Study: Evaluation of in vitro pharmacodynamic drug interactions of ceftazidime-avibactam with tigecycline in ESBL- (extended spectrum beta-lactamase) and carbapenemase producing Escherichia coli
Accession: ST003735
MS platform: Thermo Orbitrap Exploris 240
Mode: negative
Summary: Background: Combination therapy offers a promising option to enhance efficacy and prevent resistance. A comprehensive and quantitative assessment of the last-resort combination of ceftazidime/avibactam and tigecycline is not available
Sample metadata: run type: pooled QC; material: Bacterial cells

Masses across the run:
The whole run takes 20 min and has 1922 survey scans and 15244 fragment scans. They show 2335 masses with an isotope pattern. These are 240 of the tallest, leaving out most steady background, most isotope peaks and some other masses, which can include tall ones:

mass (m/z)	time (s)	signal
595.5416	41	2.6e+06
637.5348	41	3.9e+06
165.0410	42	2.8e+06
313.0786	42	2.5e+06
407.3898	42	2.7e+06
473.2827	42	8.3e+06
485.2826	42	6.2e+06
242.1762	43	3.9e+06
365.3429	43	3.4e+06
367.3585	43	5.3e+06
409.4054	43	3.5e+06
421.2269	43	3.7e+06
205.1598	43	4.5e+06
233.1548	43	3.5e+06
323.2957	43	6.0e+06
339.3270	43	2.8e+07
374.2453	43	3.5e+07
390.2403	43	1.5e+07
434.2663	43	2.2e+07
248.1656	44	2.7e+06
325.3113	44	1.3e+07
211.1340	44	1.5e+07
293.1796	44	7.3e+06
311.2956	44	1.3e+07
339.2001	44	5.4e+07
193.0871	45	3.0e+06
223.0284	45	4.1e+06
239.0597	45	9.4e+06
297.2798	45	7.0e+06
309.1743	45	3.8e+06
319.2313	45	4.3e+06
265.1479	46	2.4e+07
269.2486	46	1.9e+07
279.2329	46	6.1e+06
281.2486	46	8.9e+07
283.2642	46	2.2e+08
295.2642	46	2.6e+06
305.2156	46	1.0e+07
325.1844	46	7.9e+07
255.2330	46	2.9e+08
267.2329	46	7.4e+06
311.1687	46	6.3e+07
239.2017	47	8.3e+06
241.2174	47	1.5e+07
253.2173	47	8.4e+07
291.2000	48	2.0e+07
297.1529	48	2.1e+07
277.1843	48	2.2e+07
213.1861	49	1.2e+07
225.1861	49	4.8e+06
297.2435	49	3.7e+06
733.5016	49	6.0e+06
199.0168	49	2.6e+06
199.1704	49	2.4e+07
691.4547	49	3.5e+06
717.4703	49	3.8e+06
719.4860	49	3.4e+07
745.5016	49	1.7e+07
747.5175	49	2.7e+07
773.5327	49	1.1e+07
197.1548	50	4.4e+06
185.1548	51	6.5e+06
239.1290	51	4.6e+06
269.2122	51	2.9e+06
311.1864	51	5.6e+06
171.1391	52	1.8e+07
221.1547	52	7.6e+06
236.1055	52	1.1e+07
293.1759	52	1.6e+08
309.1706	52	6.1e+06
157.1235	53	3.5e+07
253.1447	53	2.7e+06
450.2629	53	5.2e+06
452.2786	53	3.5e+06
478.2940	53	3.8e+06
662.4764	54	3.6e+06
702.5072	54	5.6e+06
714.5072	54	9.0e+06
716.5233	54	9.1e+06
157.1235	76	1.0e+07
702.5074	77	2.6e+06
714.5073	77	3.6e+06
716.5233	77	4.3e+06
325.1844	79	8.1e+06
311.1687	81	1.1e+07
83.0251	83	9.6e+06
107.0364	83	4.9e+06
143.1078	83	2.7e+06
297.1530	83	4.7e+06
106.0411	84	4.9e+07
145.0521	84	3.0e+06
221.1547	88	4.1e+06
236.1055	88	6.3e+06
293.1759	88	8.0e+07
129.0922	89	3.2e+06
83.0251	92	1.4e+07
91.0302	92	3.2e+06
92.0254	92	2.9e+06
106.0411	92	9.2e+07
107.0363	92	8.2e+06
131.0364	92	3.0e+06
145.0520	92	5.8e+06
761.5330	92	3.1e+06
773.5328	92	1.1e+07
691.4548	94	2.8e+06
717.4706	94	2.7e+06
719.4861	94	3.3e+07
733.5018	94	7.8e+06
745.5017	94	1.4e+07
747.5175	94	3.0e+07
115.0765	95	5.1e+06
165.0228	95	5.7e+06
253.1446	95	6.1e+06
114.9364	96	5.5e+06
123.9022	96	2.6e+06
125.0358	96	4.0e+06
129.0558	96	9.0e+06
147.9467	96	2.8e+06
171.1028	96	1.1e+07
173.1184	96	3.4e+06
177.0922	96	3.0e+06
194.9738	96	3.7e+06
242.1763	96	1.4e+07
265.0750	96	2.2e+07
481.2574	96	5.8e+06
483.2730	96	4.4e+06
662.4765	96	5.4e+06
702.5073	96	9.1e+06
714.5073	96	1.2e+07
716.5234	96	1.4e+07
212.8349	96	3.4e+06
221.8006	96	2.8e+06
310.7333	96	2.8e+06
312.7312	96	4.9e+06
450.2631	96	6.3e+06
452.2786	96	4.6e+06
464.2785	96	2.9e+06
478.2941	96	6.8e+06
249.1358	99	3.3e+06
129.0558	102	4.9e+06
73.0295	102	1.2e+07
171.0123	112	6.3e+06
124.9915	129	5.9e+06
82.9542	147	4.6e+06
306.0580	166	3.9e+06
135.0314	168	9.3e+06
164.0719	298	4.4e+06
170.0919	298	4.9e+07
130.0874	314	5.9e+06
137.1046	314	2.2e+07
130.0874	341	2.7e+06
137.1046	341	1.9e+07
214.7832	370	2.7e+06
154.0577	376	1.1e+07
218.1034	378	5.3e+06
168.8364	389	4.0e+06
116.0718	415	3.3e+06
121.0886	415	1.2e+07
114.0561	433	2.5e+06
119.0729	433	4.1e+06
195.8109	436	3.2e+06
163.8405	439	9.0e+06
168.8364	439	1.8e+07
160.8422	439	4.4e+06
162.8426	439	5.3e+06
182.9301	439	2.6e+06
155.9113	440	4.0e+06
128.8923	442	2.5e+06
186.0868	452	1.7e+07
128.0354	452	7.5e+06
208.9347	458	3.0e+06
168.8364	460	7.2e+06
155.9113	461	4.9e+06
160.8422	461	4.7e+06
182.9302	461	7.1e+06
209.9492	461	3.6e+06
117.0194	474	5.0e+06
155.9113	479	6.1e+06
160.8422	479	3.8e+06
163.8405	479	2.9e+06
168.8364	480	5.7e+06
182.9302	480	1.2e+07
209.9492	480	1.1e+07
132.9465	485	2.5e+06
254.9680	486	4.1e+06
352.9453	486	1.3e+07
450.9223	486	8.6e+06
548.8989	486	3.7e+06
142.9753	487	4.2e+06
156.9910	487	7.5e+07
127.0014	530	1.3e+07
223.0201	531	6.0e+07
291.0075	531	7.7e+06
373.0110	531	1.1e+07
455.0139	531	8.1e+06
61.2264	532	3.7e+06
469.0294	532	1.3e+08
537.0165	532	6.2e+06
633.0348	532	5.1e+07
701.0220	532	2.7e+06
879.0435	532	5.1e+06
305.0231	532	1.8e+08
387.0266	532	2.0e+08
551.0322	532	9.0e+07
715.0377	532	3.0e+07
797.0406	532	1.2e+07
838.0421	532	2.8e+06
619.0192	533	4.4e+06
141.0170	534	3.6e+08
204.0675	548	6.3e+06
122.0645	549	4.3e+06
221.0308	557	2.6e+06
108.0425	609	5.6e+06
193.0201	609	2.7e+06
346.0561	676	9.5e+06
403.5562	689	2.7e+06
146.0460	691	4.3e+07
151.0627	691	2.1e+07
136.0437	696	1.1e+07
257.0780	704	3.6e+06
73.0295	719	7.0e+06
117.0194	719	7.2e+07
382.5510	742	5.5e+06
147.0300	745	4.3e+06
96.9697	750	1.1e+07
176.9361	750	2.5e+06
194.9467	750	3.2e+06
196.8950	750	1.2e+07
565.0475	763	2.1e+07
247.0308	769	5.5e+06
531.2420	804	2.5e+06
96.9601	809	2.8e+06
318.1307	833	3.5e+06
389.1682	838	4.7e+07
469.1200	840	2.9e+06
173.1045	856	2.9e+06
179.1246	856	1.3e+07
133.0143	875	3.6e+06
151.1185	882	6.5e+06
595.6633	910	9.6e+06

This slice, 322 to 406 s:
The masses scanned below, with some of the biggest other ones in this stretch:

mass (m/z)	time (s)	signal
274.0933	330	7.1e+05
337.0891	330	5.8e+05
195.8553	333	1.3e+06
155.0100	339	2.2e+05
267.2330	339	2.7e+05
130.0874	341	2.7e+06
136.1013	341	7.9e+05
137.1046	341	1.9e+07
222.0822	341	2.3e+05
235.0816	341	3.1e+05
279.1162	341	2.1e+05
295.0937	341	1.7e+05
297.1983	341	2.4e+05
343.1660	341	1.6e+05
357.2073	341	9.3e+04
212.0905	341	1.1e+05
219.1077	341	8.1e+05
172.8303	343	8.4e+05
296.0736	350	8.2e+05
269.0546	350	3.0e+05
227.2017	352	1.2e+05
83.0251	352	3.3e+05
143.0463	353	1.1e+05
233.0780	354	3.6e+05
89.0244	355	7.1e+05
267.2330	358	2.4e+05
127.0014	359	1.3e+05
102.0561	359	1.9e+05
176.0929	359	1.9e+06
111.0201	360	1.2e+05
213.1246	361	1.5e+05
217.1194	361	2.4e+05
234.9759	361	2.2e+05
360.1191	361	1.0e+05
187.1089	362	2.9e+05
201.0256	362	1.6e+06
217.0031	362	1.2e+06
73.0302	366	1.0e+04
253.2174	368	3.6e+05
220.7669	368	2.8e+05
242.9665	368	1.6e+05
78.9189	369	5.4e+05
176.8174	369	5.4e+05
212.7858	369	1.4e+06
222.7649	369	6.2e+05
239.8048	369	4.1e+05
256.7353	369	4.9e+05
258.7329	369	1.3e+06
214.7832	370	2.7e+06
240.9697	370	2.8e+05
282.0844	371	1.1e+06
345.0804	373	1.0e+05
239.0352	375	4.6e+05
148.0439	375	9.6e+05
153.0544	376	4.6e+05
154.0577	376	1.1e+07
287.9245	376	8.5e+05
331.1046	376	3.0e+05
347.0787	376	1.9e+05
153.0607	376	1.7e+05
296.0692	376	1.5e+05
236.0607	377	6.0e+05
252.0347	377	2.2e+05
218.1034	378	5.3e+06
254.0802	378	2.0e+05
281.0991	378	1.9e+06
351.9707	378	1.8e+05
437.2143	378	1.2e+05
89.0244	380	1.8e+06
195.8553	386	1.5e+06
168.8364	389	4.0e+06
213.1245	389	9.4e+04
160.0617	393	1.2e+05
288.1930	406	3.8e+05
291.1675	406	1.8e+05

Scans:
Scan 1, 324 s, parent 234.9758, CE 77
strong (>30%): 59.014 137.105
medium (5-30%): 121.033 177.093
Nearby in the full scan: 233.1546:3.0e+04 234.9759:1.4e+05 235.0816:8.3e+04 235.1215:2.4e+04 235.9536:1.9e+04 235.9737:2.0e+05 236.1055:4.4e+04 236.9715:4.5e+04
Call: Likely inorganic or metal-containing ion. A better scan would help confirm this. Estimated probability 0.78.

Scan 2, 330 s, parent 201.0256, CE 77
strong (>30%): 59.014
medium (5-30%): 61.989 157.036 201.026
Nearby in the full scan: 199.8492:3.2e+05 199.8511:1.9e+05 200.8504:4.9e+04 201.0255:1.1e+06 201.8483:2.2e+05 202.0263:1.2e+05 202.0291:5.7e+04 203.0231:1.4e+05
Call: Tentative formulas, best first: C5H13O4S2- 0.13.

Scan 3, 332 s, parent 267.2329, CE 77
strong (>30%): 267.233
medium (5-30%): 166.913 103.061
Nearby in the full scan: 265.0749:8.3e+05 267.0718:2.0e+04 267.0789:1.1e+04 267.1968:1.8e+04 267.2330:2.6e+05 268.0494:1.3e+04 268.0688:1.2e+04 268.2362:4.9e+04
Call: Ion formula probably C17H31O2-. A better scan would help confirm this.

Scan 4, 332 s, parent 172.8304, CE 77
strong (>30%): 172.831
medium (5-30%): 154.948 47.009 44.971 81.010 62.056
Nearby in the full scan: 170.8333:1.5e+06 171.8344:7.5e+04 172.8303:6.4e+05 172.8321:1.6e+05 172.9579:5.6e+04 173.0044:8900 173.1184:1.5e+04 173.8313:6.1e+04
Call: Likely inorganic or metal-containing ion. A better scan would help confirm this. Estimated probability 0.78.

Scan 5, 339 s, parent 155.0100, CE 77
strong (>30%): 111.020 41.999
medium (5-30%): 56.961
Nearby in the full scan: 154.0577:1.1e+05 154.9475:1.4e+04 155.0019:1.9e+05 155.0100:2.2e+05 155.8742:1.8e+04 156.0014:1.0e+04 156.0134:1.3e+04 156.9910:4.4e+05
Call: C5H3N2O4-; most likely C5H4N2O4 as [M-H]-. No structure assigned. Estimated probability 0.97.
Chance of each structure for C5H4N2O4 [M-H]-: Orotic acid, O=C(O)c1cc(O)nc(O)n1: 36% | 1H-pyrazole-3,5-dicarboxylic acid, O=C(O)c1cc(C(=O)O)[nH]n1: 6% | 2,4-dihydroxypyrimidine-5-carboxylic acid, O=C(O)c1c[nH]c(=O)[nH]c1=O: 4% | other: 54%
Annotated peaks: 41.999: CNO- | 111.020: C4H3N2O2- loss of CO2

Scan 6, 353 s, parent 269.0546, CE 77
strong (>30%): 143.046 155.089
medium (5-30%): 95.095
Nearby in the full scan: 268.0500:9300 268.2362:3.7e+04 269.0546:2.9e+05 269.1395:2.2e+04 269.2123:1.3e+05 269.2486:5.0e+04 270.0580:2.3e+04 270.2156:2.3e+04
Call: Composition C8H14ClN2O6-; not identified further. This ion alone may not settle the call. Estimated probability 0.94.
Annotated peaks: 143.046: C5H7N2O3-

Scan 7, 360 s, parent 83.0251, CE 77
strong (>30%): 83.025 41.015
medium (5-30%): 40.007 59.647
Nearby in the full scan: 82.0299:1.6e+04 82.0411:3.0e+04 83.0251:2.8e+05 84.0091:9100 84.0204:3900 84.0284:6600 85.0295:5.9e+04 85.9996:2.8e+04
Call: C3H3N2O-; most likely C3H4N2O as [M-H]-. No structure assigned. Estimated probability 0.98.
Chance of each structure for C3H4N2O [M-H]-: N-cyanoacetamide, CC(=O)NC#N: 45% | other: 55%

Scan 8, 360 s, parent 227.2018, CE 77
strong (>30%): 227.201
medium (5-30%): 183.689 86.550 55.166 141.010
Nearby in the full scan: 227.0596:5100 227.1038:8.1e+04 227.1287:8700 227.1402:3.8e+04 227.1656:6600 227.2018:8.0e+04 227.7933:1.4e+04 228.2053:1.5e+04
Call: Composition C14H27O2-; not identified further. A better scan would help confirm this. Some main peaks are unassigned, so the spectrum may be mixed. The spectrum may be mixed.

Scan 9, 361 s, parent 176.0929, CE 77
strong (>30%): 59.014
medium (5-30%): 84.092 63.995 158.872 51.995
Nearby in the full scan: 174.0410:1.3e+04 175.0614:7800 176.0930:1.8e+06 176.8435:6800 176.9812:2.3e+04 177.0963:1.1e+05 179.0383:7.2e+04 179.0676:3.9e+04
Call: Composition C7H14NO4-; not identified further. Estimated probability 0.95.
Annotated peaks: 59.014: C2H3O2-

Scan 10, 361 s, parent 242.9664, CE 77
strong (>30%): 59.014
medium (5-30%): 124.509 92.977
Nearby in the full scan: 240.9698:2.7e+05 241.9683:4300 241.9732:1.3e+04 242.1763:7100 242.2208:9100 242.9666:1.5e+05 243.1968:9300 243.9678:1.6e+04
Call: C9H8BrO3-; most likely C9H9BrO3 as [M-H]-. No structure assigned. A better scan would help confirm this. Estimated probability 0.82.
Chance of each structure for C9H9BrO3 [M-H]-: (3-bromo-4-hydroxyphenyl)methyl acetate, CC(=O)OCc1ccc(O)c(Br)c1: 15% | (3-bromo-2-hydroxyphenyl)methyl acetate, CC(=O)OCc1cccc(Br)c1O: 3% | other: 82%
Annotated peaks: 59.014: C2H3O2-

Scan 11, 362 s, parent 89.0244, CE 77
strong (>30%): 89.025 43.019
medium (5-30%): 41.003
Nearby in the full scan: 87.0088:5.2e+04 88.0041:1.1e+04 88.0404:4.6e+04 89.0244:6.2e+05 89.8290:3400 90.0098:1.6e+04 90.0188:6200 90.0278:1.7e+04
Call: Composition C3H5O3-; not identified further. Estimated probability 1.00.
Annotated peaks: 41.003: C2HO- loss of CH4O2 | 43.019: C2H3O- loss of CH2O2 | 89.025: C3H5O3- precursor

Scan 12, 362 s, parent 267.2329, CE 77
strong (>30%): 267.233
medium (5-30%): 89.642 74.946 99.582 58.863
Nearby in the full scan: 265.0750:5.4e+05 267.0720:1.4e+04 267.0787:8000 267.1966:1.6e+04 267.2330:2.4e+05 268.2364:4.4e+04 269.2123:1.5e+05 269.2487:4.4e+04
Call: Ion formula probably C17H31O2-. A better scan would help confirm this.

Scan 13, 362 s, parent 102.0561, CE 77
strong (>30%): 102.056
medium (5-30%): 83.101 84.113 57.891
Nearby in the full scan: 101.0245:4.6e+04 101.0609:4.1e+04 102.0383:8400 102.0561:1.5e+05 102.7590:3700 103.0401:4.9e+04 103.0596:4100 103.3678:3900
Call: Composition C4H8NO2-; not identified further.

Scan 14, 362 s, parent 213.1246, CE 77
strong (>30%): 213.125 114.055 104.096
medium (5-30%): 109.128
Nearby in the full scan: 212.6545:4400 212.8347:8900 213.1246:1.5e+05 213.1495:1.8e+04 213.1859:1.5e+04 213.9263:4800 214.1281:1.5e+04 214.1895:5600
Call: Ion formula probably C10H17N2O3-. Estimated probability 0.71.
Chance of each structure for C10H18N2O3 [M-H]-: Valylproline, CC(C)C(N)C(=O)N1CCCC1C(=O)O: 14% | 1-[2-(propan-2-ylamino)acetyl]pyrrolidine-2-carboxylic acid, CC(C)NCC(=O)N1CCCC1C(=O)O: 3% | other: 83%
Annotated peaks: 114.055: C5H8NO2- loss of C5H9NO | 213.125: C10H17N2O3- precursor

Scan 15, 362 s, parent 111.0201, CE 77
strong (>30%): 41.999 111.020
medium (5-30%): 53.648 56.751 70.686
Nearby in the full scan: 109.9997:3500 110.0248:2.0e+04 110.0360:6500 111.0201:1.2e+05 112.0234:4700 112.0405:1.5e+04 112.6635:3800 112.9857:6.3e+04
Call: Composition C4H3N2O2-; not identified further. A better scan would help confirm this. Estimated probability 0.98.
Annotated peaks: 41.999: CNO- loss of C3H3NO | 111.020: C4H3N2O2- precursor

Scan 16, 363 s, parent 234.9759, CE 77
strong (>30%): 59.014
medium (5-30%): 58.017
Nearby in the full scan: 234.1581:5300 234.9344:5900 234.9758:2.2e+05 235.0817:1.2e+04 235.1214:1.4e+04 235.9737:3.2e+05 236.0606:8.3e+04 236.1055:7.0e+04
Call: Likely inorganic or metal-containing ion. A better scan would help confirm this. Estimated probability 0.78.

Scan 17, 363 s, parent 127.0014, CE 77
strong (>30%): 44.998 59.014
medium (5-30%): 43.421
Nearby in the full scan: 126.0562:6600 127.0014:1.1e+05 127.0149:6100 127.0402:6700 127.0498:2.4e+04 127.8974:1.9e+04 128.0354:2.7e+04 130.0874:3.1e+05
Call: Likely salt cluster ion: C3H4O4Na-. Estimated probability 0.97.

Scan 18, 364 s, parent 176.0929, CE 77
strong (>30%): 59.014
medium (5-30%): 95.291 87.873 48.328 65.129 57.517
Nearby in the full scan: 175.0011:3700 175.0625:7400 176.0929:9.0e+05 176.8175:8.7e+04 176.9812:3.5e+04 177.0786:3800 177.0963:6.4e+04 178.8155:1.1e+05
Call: Composition C7H14NO4-; not identified further. A better scan would help confirm this. Estimated probability 0.96.
Annotated peaks: 59.014: C2H3O2-

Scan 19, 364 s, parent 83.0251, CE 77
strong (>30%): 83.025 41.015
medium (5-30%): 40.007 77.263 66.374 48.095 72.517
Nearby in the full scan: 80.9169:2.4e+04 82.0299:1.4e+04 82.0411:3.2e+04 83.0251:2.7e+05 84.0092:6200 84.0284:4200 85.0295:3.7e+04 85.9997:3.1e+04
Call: C3H3N2O-; most likely C3H4N2O as [M-H]-. No structure assigned. Estimated probability 0.98.
Chance of each structure for C3H4N2O [M-H]-: N-cyanoacetamide, CC(=O)NC#N: 45% | other: 55%

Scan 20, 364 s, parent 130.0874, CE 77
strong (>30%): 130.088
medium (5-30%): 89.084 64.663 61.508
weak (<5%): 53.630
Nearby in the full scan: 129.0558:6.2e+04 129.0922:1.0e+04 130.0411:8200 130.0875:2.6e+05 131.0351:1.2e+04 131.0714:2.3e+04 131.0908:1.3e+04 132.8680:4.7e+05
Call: Ion formula probably C6H12NO2-. A better scan would help confirm this.

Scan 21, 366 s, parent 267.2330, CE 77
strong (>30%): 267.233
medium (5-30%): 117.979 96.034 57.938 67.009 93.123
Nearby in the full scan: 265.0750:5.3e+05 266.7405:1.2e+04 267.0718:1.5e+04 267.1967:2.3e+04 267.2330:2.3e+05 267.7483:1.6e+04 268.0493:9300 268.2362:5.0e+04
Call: Ion formula probably C17H31O2-.

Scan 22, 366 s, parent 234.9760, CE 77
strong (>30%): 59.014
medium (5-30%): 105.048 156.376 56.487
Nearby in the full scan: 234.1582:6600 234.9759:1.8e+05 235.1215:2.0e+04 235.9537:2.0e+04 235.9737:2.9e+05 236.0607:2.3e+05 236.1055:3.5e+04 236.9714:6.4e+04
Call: Likely inorganic or metal-containing ion. A better scan would help confirm this. Estimated probability 0.78.

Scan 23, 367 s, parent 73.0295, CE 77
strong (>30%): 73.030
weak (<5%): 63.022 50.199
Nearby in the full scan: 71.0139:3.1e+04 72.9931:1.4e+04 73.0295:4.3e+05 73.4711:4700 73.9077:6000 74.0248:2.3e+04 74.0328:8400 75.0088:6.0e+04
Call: Ion formula probably C3H5O2-. A better scan would help confirm this.

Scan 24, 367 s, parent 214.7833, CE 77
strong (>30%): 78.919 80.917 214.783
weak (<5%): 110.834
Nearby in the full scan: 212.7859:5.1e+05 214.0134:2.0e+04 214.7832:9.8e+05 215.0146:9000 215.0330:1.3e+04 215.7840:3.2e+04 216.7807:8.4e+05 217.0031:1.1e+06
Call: Likely inorganic or metal-containing ion. A better scan would help confirm this. Estimated probability 0.78.

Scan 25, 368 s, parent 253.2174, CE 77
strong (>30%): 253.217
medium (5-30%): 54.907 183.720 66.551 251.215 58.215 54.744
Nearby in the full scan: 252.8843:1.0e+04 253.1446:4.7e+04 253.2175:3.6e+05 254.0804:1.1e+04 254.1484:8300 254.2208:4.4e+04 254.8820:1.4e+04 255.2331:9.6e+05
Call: Composition C16H29O2-; not identified further. A better scan would help confirm this.

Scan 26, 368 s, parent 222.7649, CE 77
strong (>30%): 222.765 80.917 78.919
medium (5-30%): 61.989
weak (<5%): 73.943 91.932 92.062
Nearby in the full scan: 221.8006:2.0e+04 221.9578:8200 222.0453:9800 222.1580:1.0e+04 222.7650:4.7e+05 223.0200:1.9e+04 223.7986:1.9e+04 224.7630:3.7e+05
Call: Likely inorganic or metal-containing ion. A better scan would help confirm this. Estimated probability 0.78.

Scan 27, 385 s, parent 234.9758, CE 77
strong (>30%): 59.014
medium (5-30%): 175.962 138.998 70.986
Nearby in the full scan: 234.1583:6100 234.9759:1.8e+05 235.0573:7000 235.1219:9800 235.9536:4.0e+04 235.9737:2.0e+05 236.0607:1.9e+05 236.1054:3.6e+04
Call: Likely inorganic or metal-containing ion. A better scan would help confirm this. Estimated probability 0.78.

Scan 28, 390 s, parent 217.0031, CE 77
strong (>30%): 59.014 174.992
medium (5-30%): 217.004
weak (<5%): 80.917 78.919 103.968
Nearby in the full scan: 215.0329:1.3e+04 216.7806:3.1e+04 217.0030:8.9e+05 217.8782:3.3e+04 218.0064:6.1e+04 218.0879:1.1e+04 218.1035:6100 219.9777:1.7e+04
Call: Losses from the precursor: C2H2O to 174.992.

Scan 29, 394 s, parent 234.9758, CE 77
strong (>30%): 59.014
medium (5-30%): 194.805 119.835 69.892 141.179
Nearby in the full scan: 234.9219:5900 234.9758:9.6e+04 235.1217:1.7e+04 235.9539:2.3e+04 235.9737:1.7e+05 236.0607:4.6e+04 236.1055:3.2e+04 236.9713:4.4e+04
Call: Likely inorganic or metal-containing ion. A better scan would help confirm this. Estimated probability 0.78.

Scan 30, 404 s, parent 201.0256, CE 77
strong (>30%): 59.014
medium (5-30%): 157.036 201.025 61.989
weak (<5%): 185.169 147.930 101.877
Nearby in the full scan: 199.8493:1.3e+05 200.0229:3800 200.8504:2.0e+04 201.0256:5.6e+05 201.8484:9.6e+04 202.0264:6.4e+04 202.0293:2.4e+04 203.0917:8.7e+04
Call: Tentative formulas, best first: C5H13O4S2- 0.09.

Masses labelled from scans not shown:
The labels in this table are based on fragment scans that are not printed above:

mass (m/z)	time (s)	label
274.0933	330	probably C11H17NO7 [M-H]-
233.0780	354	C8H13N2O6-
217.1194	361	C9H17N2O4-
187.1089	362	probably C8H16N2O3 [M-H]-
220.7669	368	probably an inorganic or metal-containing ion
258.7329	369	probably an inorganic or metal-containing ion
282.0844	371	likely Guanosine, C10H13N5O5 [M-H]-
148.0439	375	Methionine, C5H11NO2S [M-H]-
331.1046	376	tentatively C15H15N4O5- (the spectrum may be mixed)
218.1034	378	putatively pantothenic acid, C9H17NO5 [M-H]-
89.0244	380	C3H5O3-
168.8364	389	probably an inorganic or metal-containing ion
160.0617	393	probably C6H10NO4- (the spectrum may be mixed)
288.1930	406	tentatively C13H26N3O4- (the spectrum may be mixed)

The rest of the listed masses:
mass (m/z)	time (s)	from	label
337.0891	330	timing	probably [M+NO3]- of the molecule that gives 274.0933 (C11H17NO7)
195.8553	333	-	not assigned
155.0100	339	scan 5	probably C5H4N2O4 [M-H]-
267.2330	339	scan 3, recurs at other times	tentatively C17H31O2- (perhaps background, or a peak's tail)
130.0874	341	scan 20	tentatively C6H12NO2-
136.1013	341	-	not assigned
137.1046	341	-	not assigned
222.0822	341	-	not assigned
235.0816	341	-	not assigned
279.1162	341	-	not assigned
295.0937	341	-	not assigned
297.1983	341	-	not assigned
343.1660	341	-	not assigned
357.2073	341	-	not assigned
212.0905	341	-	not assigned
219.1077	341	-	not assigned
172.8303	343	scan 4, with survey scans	probably an isotope peak of 170.8334
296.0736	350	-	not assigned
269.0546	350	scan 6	probably C8H14ClN2O6-
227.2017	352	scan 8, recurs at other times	probably C14H27O2- (the spectrum may be mixed) (perhaps background, or a peak's tail)
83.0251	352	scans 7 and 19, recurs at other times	probably C3H4N2O [M-H]- (perhaps background, or a peak's tail)
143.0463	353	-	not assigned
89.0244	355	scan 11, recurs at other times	C3H5O3- (perhaps background, or a peak's tail)
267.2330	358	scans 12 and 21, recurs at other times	tentatively C17H31O2- (perhaps background, or a peak's tail)
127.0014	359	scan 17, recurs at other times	probably a salt cluster ion (perhaps background, or a peak's tail)
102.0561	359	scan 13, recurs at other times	probably C4H8NO2- (perhaps background, or a peak's tail)
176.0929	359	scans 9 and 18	C7H14NO4-
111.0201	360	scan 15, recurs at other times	probably C4H3N2O2- (perhaps background, or a peak's tail)
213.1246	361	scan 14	tentatively C10H17N2O3-
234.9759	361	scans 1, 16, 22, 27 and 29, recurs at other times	probably an inorganic or metal-containing ion (perhaps background, or a peak's tail)
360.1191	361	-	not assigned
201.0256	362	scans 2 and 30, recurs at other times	not assigned (perhaps background, or a peak's tail)
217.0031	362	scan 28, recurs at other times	not assigned (perhaps background, or a peak's tail)
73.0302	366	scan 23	tentatively C3H5O2-
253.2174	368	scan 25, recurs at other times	probably C16H29O2- (perhaps background, or a peak's tail)
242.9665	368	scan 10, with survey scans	probably an isotope peak of 240.9697, and not the ion that its scan alone suggests
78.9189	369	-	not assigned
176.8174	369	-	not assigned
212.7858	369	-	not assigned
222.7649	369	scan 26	probably an inorganic or metal-containing ion
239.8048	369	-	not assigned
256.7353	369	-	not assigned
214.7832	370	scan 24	probably an inorganic or metal-containing ion
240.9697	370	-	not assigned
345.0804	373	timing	probably [M+NO3]- of the molecule that gives 282.0844 (likely Guanosine)
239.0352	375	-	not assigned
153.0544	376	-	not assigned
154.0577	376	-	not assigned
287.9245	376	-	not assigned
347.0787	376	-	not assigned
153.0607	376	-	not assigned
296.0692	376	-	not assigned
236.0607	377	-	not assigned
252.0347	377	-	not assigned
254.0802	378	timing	probably [M+Cl]- of the molecule that gives 218.1034 (putatively pantothenic acid)
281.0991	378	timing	probably [M+NO3]- of the molecule that gives 218.1034 (putatively pantothenic acid)
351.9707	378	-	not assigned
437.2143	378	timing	probably [2M-H]- of the molecule that gives 218.1034 (putatively pantothenic acid)
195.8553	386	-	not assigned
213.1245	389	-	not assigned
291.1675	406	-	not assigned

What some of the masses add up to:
- At 330 s, 2 masses probably come from one molecule, C11H17NO7: 274.0933 [M-H]- and 337.0891 [M+NO3]-.
- At 371 s, 2 masses probably come from one molecule, likely Guanosine (C10H13N5O5): 282.0844 [M-H]- and 345.0804 [M+NO3]-.
- At 378 s, 4 masses probably come from one molecule, putatively pantothenic acid (C9H17NO5): 218.1034 [M-H]-, 254.0802 [M+Cl]-, 281.0991 [M+NO3]- and 437.2143 [2M-H]-.